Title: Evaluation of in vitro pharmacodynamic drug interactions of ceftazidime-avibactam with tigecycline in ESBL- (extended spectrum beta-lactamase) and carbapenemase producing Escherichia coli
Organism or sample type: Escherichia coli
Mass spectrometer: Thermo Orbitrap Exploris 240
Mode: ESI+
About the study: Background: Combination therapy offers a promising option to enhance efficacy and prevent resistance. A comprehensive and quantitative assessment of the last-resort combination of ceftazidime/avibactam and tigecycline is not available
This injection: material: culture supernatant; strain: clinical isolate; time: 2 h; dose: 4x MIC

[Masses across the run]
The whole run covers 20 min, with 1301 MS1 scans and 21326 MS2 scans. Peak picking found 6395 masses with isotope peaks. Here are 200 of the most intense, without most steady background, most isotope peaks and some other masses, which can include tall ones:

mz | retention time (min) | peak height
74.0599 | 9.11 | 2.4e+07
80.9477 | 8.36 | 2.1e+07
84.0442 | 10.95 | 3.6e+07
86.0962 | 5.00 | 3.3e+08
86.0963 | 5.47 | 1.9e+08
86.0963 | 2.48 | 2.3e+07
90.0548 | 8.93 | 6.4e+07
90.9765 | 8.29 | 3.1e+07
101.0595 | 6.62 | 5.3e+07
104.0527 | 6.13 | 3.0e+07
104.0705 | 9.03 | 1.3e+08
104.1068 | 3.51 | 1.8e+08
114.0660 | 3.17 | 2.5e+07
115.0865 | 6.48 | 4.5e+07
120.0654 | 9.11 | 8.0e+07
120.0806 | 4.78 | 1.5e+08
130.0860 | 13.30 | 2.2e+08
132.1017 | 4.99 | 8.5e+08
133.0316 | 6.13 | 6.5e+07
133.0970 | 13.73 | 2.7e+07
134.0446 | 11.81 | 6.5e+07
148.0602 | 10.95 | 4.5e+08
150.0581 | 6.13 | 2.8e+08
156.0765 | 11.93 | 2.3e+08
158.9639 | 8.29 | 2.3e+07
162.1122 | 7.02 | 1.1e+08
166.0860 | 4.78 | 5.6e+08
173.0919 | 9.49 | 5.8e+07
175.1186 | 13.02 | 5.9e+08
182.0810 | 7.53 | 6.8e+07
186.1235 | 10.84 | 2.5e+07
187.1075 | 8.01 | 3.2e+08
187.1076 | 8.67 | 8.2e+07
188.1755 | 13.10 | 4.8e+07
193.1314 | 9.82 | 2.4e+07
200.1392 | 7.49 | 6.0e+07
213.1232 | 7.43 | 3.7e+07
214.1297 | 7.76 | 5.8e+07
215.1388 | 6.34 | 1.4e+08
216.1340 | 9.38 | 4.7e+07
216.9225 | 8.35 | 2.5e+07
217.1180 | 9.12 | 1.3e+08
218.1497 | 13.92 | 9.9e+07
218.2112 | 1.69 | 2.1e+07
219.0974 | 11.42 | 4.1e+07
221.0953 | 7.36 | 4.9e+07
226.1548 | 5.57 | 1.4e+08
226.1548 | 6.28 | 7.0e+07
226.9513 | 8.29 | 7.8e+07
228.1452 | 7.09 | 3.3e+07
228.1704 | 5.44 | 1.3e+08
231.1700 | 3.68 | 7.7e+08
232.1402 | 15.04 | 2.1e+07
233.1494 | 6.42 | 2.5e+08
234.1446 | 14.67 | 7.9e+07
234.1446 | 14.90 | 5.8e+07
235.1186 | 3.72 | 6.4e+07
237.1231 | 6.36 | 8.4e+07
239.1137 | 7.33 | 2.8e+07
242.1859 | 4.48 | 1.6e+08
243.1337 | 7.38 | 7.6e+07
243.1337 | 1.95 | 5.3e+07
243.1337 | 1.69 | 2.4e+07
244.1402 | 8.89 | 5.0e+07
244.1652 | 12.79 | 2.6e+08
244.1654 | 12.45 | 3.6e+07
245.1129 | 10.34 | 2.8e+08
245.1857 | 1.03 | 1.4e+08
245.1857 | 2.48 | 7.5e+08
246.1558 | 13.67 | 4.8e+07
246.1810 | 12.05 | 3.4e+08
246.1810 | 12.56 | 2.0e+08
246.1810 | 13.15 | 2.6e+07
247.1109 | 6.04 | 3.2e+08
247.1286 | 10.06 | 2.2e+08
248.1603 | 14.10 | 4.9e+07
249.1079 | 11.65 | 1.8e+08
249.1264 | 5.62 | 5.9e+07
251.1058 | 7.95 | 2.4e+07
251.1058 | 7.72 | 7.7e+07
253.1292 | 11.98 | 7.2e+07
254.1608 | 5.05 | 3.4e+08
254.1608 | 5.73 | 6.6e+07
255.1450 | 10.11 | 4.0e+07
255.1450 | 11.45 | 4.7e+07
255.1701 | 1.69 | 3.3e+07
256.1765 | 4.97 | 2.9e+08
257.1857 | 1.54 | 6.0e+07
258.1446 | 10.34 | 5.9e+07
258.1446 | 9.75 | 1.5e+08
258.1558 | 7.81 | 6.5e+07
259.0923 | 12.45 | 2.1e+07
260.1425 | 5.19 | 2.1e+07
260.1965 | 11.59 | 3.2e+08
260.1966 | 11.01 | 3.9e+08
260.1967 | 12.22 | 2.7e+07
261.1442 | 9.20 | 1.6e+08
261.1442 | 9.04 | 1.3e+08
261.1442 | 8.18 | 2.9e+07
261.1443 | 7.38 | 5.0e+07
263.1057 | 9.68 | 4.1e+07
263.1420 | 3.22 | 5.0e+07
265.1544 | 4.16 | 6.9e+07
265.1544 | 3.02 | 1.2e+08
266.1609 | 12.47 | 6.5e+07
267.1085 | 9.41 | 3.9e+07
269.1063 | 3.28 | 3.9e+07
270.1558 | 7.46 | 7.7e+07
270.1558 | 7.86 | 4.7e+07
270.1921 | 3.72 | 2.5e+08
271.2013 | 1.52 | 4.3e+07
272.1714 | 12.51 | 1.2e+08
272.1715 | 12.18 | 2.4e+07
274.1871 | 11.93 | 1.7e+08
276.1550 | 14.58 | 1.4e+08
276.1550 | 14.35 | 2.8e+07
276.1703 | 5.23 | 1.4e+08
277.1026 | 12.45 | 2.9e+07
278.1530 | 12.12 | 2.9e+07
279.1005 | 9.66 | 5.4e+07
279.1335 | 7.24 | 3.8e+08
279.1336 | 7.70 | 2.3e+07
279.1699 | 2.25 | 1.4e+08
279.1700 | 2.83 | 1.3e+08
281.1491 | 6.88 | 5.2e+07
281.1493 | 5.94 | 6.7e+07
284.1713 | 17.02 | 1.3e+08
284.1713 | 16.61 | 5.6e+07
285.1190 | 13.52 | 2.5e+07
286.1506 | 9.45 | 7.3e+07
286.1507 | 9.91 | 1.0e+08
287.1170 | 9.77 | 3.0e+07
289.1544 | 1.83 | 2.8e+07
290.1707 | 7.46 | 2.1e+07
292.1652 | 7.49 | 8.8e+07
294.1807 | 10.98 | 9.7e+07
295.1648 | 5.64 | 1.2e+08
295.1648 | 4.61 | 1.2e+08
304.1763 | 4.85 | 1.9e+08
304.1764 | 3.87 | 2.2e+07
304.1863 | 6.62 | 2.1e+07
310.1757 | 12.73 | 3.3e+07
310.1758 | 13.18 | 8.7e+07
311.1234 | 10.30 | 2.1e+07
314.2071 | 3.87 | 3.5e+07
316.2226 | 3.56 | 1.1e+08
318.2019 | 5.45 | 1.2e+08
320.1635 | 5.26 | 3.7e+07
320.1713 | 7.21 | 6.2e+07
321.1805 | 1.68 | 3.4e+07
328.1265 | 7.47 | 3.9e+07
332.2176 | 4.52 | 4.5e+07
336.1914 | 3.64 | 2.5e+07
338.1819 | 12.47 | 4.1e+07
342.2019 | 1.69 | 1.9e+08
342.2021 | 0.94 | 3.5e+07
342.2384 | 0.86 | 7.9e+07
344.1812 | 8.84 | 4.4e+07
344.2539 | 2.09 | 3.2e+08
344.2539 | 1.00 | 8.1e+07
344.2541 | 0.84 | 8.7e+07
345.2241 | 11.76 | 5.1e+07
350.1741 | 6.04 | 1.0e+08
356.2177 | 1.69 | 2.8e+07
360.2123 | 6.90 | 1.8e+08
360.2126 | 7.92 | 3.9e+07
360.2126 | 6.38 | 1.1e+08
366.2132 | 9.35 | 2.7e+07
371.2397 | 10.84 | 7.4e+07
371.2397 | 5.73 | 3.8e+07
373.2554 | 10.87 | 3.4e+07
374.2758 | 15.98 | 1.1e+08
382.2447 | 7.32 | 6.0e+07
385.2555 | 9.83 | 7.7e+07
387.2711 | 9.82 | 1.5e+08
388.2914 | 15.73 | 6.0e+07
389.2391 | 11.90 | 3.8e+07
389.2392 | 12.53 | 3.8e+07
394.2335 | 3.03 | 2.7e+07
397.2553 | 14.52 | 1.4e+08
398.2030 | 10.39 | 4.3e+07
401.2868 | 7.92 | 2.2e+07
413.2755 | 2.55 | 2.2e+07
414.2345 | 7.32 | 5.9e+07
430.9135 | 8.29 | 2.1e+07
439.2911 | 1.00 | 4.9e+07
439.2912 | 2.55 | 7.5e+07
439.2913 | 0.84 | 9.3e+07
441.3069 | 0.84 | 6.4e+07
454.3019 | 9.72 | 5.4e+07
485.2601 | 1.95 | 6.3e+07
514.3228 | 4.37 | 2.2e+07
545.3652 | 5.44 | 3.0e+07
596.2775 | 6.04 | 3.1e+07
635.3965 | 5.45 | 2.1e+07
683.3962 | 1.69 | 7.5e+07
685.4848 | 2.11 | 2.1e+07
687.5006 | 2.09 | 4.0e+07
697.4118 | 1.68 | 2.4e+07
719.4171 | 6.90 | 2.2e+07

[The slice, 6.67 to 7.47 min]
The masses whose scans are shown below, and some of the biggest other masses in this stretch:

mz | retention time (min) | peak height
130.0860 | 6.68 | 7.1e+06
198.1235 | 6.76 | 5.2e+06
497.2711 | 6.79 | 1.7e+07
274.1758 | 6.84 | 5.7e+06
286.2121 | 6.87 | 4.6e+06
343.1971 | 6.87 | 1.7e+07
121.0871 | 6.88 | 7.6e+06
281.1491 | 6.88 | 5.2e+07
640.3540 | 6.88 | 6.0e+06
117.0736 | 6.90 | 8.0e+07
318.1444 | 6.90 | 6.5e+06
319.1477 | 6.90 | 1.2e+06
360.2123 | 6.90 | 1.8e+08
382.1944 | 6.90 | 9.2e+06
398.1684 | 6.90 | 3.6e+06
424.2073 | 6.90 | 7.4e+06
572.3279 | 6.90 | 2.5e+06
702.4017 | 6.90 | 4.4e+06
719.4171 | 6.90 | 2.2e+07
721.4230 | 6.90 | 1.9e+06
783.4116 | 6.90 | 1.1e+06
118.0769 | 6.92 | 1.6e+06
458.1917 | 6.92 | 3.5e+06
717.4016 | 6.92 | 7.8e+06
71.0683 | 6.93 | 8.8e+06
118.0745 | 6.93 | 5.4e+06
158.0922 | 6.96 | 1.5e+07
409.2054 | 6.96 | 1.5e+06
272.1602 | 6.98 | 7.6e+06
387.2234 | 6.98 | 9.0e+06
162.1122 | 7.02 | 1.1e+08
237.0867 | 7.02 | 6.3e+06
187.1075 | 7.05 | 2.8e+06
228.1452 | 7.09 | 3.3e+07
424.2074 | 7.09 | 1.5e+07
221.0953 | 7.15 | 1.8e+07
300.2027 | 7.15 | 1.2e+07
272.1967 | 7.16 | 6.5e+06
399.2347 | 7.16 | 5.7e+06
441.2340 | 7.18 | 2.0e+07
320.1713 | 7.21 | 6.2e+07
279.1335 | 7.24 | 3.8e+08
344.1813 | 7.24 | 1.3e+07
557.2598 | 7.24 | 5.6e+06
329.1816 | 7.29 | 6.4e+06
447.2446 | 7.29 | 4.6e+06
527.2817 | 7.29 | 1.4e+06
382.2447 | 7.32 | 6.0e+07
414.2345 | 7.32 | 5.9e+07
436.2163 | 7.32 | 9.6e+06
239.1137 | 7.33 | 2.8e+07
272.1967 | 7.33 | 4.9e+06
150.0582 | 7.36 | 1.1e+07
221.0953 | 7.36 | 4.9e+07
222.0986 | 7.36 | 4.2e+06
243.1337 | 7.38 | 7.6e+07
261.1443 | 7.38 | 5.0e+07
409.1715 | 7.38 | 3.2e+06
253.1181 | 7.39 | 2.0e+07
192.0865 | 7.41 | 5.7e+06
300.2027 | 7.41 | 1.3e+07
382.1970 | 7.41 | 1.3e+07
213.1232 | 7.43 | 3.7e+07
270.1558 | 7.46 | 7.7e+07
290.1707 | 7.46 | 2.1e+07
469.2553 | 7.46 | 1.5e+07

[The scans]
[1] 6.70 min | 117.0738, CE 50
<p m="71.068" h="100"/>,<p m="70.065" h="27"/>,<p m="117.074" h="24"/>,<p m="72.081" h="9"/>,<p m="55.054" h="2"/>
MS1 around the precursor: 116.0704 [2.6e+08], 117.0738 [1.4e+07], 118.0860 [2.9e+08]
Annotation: Ion formula C5H10NO2+; adduct and structure open. What was isolated is the M+1 isotope of that ion.

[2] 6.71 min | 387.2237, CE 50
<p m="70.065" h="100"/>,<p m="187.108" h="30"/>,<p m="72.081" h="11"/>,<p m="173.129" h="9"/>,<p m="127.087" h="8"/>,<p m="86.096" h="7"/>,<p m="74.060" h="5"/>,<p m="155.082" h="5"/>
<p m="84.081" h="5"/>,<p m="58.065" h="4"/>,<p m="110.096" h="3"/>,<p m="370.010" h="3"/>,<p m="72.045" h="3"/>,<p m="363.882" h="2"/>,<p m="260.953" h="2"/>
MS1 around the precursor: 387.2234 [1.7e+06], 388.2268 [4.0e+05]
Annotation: Likely formula C17H30N4O6 ([M+H]+, ion C17H31N4O6+). Estimated probability 0.97.
Structure candidates for C17H30N4O6 [M+H]+, most likely first: CC(NC(=O)C1CCCN1C(=O)C(NC(=O)C(N)C(C)O)C(C)C)C(=O)O (in silico) (0.18); CC(C)C(NC(=O)C(N)C(C)O)C(=O)N1CCCC1C(=O)N(C)CC(=O)O (0.06); something else (0.76)
Fragment ions: 70.065 C4H8N+; 72.081 C4H10N+; 74.060 C3H8NO+; 84.081 C5H10N+; 86.096 C5H12N+; 127.087 C6H11N2O+; 155.082 C7H11N2O2+; 173.129 C8H17N2O2+; 187.108 C8H15N2O3+

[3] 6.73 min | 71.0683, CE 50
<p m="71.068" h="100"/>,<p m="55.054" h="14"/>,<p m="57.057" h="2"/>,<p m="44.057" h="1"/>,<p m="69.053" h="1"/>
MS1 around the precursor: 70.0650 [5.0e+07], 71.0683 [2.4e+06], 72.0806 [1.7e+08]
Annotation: Ion formula C4H8N+; adduct and structure open. What was isolated is the M+1 isotope of that ion.

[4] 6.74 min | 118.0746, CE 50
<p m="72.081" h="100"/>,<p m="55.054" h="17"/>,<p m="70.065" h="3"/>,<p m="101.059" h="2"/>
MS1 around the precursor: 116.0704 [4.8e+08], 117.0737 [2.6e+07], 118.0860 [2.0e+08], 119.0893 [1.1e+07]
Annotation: By mass alone: 72.081 C4H10N+, 55.054 C4H7+. No confident formula. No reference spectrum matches. The spectrum may be mixed.

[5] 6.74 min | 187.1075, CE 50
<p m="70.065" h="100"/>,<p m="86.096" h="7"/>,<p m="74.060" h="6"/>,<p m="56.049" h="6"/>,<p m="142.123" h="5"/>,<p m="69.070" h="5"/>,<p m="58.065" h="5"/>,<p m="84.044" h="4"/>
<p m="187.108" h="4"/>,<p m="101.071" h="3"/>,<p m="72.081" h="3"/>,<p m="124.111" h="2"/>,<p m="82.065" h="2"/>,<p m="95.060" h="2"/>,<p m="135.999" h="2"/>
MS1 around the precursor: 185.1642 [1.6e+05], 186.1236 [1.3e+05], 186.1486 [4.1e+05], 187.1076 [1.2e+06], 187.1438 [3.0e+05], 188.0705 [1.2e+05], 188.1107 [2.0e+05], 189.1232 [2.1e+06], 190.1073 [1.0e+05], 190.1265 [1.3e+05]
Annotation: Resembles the [M+H]+ spectrum of H-Pro-Val-OH (CC(C)C(NC(=O)C1CCCN1)C(=O)O, m/z 215.1390); the precursor differs by -C2H4. That gives C8H14N2O3 ([M+H]+). The formula is firmer than the structure.
Fragment ions: 56.049 C3H6N+; 58.065 C3H8N+; 69.070 C5H9+; 70.065 C4H8N+; 72.081 C4H10N+; 74.060 C3H8NO+; 84.044 C4H6NO+; 86.096 C5H12N+; 101.071 C4H9N2O+ loss of C4H6O2; 187.108 C8H15N2O3+ precursor

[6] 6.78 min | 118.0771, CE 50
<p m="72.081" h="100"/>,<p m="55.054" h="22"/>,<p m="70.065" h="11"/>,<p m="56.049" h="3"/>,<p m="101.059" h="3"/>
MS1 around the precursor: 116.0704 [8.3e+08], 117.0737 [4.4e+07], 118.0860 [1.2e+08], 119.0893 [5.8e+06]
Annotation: By mass alone: 55.054 C4H7+. No confident formula. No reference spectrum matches. The spectrum may be mixed.

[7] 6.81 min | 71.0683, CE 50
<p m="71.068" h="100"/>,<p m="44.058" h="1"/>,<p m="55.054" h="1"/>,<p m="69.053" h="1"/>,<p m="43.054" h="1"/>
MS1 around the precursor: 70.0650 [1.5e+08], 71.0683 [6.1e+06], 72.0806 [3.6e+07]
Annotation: Ion formula C4H8N+; adduct and structure open. What was isolated is the M+1 isotope of that ion.

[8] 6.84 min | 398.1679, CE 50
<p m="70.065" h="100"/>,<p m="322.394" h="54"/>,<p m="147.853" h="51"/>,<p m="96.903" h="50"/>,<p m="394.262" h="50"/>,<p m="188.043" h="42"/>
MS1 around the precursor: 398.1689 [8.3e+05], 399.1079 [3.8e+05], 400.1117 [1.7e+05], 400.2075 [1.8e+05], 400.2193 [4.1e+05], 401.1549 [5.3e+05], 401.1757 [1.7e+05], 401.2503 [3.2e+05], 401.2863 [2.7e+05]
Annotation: Best ion formula, uncertain: C16H29KN3O6+. Another ion of the same compound would help confirm this. Some main peaks are unassigned, so the spectrum may be mixed.

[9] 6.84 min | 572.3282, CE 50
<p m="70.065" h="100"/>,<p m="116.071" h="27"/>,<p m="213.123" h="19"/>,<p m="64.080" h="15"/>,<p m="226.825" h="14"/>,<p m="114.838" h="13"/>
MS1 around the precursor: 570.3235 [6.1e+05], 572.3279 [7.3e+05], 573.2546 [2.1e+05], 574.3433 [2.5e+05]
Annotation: By mass alone: 116.071 C5H10NO2+, 70.065 C4H8N+. No confident formula. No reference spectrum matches.

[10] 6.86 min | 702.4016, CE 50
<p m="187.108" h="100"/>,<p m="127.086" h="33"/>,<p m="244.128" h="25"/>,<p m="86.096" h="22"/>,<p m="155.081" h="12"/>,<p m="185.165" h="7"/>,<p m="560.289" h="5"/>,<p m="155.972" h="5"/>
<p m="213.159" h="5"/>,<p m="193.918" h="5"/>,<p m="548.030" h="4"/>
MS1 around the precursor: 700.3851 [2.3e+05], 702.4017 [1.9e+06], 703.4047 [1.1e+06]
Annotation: By mass alone: 155.081 C7H11N2O2+, 127.086 C6H11N2O+, 86.096 C5H12N+. No confident formula. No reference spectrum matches.

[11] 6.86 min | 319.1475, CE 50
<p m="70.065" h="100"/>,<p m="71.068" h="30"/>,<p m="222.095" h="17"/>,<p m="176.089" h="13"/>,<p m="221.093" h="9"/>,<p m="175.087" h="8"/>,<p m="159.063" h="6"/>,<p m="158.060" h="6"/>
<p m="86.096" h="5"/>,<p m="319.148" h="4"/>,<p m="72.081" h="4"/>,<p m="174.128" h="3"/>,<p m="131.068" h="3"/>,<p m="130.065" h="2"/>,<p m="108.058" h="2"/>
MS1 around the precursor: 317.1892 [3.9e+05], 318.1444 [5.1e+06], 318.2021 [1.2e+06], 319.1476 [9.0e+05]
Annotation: Likely formula C16H19N3O4 ([M+H]+, ion C16H20N3O4+). What was isolated is the M+1 isotope of that ion. Estimated probability 0.76.

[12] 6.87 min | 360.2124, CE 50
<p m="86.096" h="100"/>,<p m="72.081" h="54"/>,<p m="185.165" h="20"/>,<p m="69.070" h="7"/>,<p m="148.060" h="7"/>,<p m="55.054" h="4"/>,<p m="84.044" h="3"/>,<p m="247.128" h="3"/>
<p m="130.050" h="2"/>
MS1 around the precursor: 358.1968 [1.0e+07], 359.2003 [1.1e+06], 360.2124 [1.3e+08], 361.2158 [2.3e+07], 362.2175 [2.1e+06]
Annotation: Elutes with scan 8, and together they fit one molecule, C16H29N3O6, as [M+K]+ there and [M+H]+ here. Tentatively Ile-Val-Glu, CCC(C)C(N)C(=O)NC(C(=O)NC(CCC(=O)O)C(=O)O)C(C)C or a related isomer (C16H29N3O6, [M+H]+). Estimated probability 0.52. Class: Polypeptides.
Structure candidates for C16H29N3O6 [M+H]+, most likely first: Ile-Val-Glu, CCC(C)C(N)C(=O)NC(C(=O)NC(CCC(=O)O)C(=O)O)C(C)C (0.42); Leu-Val-Glu, CC(C)CC(N)C(=O)NC(C(=O)NC(CCC(=O)O)C(=O)O)C(C)C (0.06); Val-Ile-Glu, CCC(C)C(NC(=O)C(N)C(C)C)C(=O)NC(CCC(=O)O)C(=O)O (0.04); something else (0.48)
Fragment ions: 55.054 C4H7+; 69.070 C5H9+; 72.081 C4H10N+; 86.096 C5H12N+; 148.060 C5H10NO4+; 185.165 C10H21N2O+

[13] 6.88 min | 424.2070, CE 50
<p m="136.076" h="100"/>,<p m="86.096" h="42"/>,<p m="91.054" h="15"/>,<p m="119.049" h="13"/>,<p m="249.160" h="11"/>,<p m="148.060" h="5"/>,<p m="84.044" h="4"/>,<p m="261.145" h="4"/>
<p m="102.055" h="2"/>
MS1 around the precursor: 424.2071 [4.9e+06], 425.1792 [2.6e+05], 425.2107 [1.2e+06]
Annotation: Tentatively Tyr-Ile-Glu, CCC(C)C(NC(=O)C(N)Cc1ccc(O)cc1)C(=O)NC(CCC(=O)O)C(=O)O or a related isomer (C20H29N3O7, [M+H]+). Estimated probability 0.53. Class: Polypeptides.
Fragment ions: 84.044 C4H6NO+; 86.096 C5H12N+; 91.054 C7H7+; 119.049 C8H7O+; 136.076 C8H10NO+; 148.060 C5H10NO4+; 249.160 C14H21N2O2+

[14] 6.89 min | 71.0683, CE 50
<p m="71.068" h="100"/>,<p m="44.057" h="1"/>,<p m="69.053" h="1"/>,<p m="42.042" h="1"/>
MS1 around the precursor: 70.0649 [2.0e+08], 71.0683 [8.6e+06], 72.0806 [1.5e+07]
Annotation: Ion formula C4H8N+; adduct and structure open. What was isolated is the M+1 isotope of that ion.

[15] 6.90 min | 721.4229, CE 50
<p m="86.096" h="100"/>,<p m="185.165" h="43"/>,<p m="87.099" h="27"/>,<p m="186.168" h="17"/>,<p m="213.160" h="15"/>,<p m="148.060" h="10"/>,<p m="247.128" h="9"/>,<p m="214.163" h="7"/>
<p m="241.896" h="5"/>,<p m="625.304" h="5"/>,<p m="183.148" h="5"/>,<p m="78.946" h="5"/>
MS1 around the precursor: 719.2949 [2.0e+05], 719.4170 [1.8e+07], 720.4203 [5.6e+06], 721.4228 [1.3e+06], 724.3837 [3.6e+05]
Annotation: By mass alone: 148.060 C5H10NO4+, 86.096 C5H12N+. No confident formula. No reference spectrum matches.

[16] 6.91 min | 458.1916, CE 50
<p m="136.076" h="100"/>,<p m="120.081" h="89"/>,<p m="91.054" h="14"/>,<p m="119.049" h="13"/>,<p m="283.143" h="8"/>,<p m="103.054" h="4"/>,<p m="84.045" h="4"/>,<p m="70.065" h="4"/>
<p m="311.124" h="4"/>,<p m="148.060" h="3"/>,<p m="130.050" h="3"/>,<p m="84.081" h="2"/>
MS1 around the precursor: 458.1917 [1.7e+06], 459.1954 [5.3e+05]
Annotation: [M+H]+ of C23H27N3O7; probably Phe-Tyr-Glu, NC(Cc1ccccc1)C(=O)NC(Cc1ccc(O)cc1)C(=O)NC(CCC(=O)O)C(=O)O or a near isomer. Estimated probability 0.72. Class: Polypeptides.
Fragment ions: 70.065 C4H8N+; 84.045 C4H6NO+; 91.054 C7H7+; 103.054 C8H7+; 119.049 C8H7O+; 120.081 C8H10N+; 136.076 C8H10NO+; 283.143 C17H19N2O2+; 311.124 C14H19N2O6+

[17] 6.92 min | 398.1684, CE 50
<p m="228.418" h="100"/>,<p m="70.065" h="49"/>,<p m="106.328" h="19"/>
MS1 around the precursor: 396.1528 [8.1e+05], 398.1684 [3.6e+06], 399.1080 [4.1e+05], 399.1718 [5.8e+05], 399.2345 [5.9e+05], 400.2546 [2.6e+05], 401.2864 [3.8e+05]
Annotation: Comes out with scan 12, and together they fit one molecule, C16H29N3O6, as [M+H]+ there and [M+K]+ here. So this ion is probably C16H29KN3O6+.

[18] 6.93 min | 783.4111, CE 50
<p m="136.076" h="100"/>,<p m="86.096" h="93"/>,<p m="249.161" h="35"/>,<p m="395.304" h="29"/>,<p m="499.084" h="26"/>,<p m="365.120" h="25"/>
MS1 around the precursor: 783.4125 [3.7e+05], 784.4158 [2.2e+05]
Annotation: By mass alone: 136.076 C8H10NO+, 86.096 C5H12N+. No confident formula. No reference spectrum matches.

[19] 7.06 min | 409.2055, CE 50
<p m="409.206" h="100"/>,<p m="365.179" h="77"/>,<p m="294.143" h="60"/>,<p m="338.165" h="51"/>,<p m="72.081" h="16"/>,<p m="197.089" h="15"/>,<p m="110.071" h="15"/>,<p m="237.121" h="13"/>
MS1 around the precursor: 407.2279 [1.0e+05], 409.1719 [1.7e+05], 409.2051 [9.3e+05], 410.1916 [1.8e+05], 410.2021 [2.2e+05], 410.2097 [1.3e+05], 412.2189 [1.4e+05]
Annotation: This mass peaks at the same time as that of scan 2, and together they fit one molecule, C17H30N4O6, as [M+H]+ there and [M+Na]+ here. So this ion is probably C17H30N4NaO6+.
Structure candidates for C17H30N4O6 [M+Na]+, most likely first: CC(NC(=O)C1CCCN1C(=O)C(NC(=O)C(N)C(C)C)C(C)O)C(=O)O (in silico) (0.14); CC(C)C(NC(=O)C(N)C(C)O)C(=O)N1CCCC1C(=O)N(C)CC(=O)O (0.06); CC(NC(=O)C1CCCN1C(=O)C(NC(=O)C(N)C(C)O)C(C)C)C(=O)O (in silico) (0.04); something else (0.76)
Fragment ions: 72.081 C4H10N+; 110.071 C5H8N3+; 197.089 C4H13N4O5+; 237.121 C10H18N2NaO3+; 294.143 C12H21N3NaO4+; 365.179 C15H26N4NaO5+ loss of C2H4O; 409.206 C17H30N4NaO6+ precursor

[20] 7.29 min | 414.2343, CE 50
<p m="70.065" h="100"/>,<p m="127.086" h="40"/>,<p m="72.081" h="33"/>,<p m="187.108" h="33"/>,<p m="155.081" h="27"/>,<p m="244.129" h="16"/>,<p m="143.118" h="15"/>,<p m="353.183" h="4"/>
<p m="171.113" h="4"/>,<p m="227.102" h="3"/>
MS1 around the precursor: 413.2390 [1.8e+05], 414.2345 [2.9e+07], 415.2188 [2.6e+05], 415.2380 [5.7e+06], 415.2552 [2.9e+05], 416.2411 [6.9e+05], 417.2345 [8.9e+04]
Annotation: Tentatively CC(N)C(=O)NC(C(=O)NCC(=O)N1CCCC1C(=O)NC(C)C(=O)O)C(C)C or a related isomer (C18H31N5O6, [M+H]+). Estimated probability 0.51. Class: Polypeptides.
Structure candidates for C18H31N5O6 [M+H]+, most likely first: CC(N)C(=O)NC(C(=O)NCC(=O)N1CCCC1C(=O)NC(C)C(=O)O)C(C)C (0.39); CC(NC(=O)C1CCCN1C(=O)CNC(=O)C(C)NC(=O)C(N)C(C)C)C(=O)O (in silico) (0.03); something else (0.58)
Fragment ions: 70.065 C4H8N+; 72.081 C4H10N+; 127.086 C6H11N2O+; 143.118 C7H15N2O+; 155.081 C7H11N2O2+; 187.108 C8H15N2O3+; 244.129 C10H18N3O4+

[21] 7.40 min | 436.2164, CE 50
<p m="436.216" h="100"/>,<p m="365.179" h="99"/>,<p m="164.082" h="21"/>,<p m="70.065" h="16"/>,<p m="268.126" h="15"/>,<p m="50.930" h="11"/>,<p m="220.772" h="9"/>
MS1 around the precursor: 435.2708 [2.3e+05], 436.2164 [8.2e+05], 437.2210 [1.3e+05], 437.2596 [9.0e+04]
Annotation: Appears at about the same time as scan 20, and the two masses fit one molecule, C18H31N5O6, as [M+H]+ there and [M+Na]+ here. So this ion is probably C18H31N5NaO6+.
Fragment ions: 70.065 C4H8N+; 164.082 C8H10N3O+; 365.179 C15H26N4NaO5+ loss of C3H5NO; 436.216 C18H31N5NaO6+ precursor

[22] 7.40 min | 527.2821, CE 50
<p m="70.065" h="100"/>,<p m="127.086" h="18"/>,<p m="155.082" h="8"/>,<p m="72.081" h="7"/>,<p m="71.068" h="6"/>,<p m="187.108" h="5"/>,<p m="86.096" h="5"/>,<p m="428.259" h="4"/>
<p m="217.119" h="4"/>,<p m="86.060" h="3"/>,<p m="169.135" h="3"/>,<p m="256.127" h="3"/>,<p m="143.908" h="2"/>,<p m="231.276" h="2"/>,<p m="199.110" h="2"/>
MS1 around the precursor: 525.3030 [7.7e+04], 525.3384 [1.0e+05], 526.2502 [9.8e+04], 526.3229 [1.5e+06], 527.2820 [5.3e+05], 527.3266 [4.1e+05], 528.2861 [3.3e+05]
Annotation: By mass alone: 155.082 C7H11N2O2+, 127.086 C6H11N2O+, 72.081 C4H10N+, 70.065 C4H8N+. No confident formula. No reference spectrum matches.

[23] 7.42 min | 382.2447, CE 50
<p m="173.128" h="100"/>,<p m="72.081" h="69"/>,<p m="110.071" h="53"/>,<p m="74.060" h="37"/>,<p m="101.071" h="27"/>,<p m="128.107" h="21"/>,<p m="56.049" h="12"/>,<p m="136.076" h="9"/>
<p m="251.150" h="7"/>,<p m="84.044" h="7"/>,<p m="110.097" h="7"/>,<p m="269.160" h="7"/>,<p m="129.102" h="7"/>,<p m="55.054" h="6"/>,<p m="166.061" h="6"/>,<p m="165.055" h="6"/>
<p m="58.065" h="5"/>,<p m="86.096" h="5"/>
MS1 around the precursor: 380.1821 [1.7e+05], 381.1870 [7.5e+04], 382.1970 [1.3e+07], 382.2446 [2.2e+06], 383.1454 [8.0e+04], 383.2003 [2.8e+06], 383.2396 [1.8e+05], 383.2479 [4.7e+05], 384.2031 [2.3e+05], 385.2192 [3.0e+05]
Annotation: Tentatively CCC(C)C(N)C(=O)NC(Cc1cnc[nH]1)C(=O)NC(CC(C)C)C(=O)O or a related isomer (C18H31N5O4, [M+H]+). Estimated probability 0.51. Class: Polypeptides. The spectrum may be mixed.
Fragment ions: 55.054 C4H7+; 56.049 C3H6N+; 58.065 C3H8N+; 72.081 C4H10N+; 74.060 C3H8NO+; 84.044 C4H6NO+; 86.096 C5H12N+; 101.071 C4H9N2O+; 110.071 C5H8N3+; 110.097 C7H12N+; 128.107 C7H14NO+; 129.102 C6H13N2O+; 136.076 C8H10NO+; 165.055 C9H9O3+; 166.061 C7H8N3O2+; 173.128 C8H17N2O2+; 251.150 C12H19N4O2+; 269.160 C12H21N4O3+

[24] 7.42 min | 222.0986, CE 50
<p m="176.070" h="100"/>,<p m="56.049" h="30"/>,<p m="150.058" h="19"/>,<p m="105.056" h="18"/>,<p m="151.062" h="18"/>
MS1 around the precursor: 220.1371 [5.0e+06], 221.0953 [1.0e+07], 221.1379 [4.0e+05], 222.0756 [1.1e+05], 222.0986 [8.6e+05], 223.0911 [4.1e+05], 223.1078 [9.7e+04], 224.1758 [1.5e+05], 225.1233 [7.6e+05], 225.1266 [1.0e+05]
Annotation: Ion formula C8H17N2O3S+; adduct and structure open. What was isolated is the M+1 isotope of that ion.

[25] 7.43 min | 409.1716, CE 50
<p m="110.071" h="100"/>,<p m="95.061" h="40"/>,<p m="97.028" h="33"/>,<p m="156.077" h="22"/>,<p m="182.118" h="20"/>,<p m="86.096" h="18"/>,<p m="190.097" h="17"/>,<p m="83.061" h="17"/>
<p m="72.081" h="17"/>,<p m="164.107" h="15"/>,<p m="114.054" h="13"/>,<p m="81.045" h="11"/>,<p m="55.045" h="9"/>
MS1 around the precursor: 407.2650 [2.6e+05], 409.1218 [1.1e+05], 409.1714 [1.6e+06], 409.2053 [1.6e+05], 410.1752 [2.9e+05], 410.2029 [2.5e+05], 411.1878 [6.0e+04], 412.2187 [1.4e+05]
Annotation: Candidate ion formulas, none certain: C18H25N4O7+, score 0.60. Top candidate: [M+H]+ of C18H24N4O7. Assuming C18H25N4O7+: fragment formulas: 190.097 C10H12N3O+, 182.118 C10H16NO2+, 164.107 C10H14NO+, 156.077 C6H10N3O2+, 114.054 C5H8NO2+, 110.071 C5H8N3+, 97.028 C5H5O2+, 95.061 C5H7N2+, 86.096 C5H12N+, 83.061 C4H7N2+, 81.045 C4H5N2+, 72.081 C4H10N+. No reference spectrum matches.

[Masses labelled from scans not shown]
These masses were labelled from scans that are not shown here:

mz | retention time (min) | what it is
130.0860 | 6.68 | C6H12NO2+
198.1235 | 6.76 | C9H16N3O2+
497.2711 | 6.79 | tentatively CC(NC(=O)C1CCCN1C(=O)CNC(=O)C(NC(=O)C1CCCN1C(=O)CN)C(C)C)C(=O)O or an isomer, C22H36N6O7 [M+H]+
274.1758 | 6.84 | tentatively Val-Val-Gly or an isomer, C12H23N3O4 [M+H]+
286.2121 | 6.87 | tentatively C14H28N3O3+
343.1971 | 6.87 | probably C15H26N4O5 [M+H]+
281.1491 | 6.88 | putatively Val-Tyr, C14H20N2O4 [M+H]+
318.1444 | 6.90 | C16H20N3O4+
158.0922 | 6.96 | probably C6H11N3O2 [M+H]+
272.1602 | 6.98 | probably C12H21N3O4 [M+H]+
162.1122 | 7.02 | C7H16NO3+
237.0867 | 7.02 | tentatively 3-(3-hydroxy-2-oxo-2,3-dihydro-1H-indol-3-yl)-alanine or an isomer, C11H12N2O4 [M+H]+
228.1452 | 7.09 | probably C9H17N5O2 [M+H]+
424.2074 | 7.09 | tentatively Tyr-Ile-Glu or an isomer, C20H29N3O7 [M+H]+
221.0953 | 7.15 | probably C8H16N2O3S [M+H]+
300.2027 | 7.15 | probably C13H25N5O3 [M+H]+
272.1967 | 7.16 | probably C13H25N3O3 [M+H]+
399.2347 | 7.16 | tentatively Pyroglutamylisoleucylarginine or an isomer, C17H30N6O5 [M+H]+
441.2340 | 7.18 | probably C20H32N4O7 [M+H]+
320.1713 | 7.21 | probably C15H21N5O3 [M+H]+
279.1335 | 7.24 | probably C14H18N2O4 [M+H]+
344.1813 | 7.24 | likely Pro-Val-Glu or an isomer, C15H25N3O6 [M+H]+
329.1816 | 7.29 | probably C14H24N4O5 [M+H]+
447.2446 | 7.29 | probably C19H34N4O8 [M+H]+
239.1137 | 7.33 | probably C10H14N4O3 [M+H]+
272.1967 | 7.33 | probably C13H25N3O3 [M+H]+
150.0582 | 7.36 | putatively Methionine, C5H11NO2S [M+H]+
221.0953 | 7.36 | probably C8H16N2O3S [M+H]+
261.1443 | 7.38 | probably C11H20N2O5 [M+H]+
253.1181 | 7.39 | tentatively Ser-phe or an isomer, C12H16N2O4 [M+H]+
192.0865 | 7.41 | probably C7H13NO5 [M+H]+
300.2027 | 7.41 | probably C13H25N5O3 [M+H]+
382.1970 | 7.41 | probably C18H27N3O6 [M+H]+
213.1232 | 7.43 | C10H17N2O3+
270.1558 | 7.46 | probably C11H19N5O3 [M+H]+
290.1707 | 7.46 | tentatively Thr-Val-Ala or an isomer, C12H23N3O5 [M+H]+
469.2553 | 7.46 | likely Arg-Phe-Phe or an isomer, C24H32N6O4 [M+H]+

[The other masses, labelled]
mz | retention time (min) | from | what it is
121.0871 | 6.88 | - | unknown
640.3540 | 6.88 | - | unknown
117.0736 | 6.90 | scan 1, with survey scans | probably an isotope peak of 116.0704
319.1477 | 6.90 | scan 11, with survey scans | probably an isotope peak of 318.1444
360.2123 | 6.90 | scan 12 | tentatively Ile-Val-Glu or an isomer, C16H29N3O6 [M+H]+
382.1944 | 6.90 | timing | probably [M+Na]+ of the molecule that gives 360.2123 (tentatively Ile-Val-Glu or an isomer)
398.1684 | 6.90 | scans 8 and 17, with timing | probably [M+K]+ of the molecule that gives 360.2123 (tentatively Ile-Val-Glu or an isomer)
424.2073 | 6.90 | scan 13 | tentatively Tyr-Ile-Glu or an isomer, C20H29N3O7 [M+H]+
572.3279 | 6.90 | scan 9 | unknown
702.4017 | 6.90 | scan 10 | unknown
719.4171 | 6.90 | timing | probably [2M+H]+ of the molecule that gives 360.2123 (tentatively Ile-Val-Glu or an isomer)
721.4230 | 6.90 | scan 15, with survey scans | probably an isotope peak of 719.4171
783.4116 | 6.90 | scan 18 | unknown
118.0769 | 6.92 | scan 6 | unknown
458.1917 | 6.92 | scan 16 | likely Phe-Tyr-Glu or an isomer, C23H27N3O7 [M+H]+
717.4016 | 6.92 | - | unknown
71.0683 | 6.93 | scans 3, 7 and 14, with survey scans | probably an isotope peak of 70.0650
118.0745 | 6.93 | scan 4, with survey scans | probably an isotope peak of 116.0704
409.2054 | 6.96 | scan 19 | probably C17H30N4O6 [M+Na]+
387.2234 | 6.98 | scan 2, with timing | probably [M+H]+ of the molecule that gives 409.2054 (C17H30N4O6)
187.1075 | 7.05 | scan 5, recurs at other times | probably C8H14N2O3 [M+H]+ (perhaps background, or a peak's tail)
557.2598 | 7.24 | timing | probably [2M+H]+ of the molecule that gives 279.1335 (C14H18N2O4)
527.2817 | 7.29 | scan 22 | unknown
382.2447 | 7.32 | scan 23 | tentatively CCC(C)C(N)C(=O)NC(Cc1cnc[nH]1)C(=O)NC(CC(C)C)C(=O)O or an isomer, C18H31N5O4 [M+H]+ (the spectrum may be mixed)
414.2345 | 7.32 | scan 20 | tentatively CC(N)C(=O)NC(C(=O)NCC(=O)N1CCCC1C(=O)NC(C)C(=O)O)C(C)C or an isomer, C18H31N5O6 [M+H]+
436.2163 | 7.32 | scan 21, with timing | probably [M+Na]+ of the molecule that gives 414.2345 (C18H31N5O6)
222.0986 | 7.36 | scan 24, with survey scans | probably an isotope peak of 221.0953
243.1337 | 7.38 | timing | probably [M+H-H2O]+ of the molecule that gives 261.1443 (C11H20N2O5)
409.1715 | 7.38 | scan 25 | unknown

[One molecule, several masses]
- At 6.90 min, 4 masses probably come from one molecule, tentatively Ile-Val-Glu or an isomer (C16H29N3O6): 360.2123 [M+H]+, 382.1944 [M+Na]+, 398.1684 [M+K]+ and 719.4171 [2M+H]+.
- At 6.96 min, 2 masses probably come from one molecule, C17H30N4O6: 409.2054 [M+Na]+ and 387.2234 [M+H]+.
- At 7.24 min, 2 masses probably come from one molecule, C14H18N2O4: 279.1335 [M+H]+ and 557.2598 [2M+H]+.
- At 7.32 min, 2 masses probably come from one molecule, tentatively CC(N)C(=O)NC(C(=O)NCC(=O)N1CCCC1C(=O)NC(C)C(=O)O)C(C)C or an isomer (C18H31N5O6): 414.2345 [M+H]+ and 436.2163 [M+Na]+.
- At 7.38 min, 2 masses probably come from one molecule, C11H20N2O5: 261.1443 [M+H]+ and 243.1337 [M+H-H2O]+.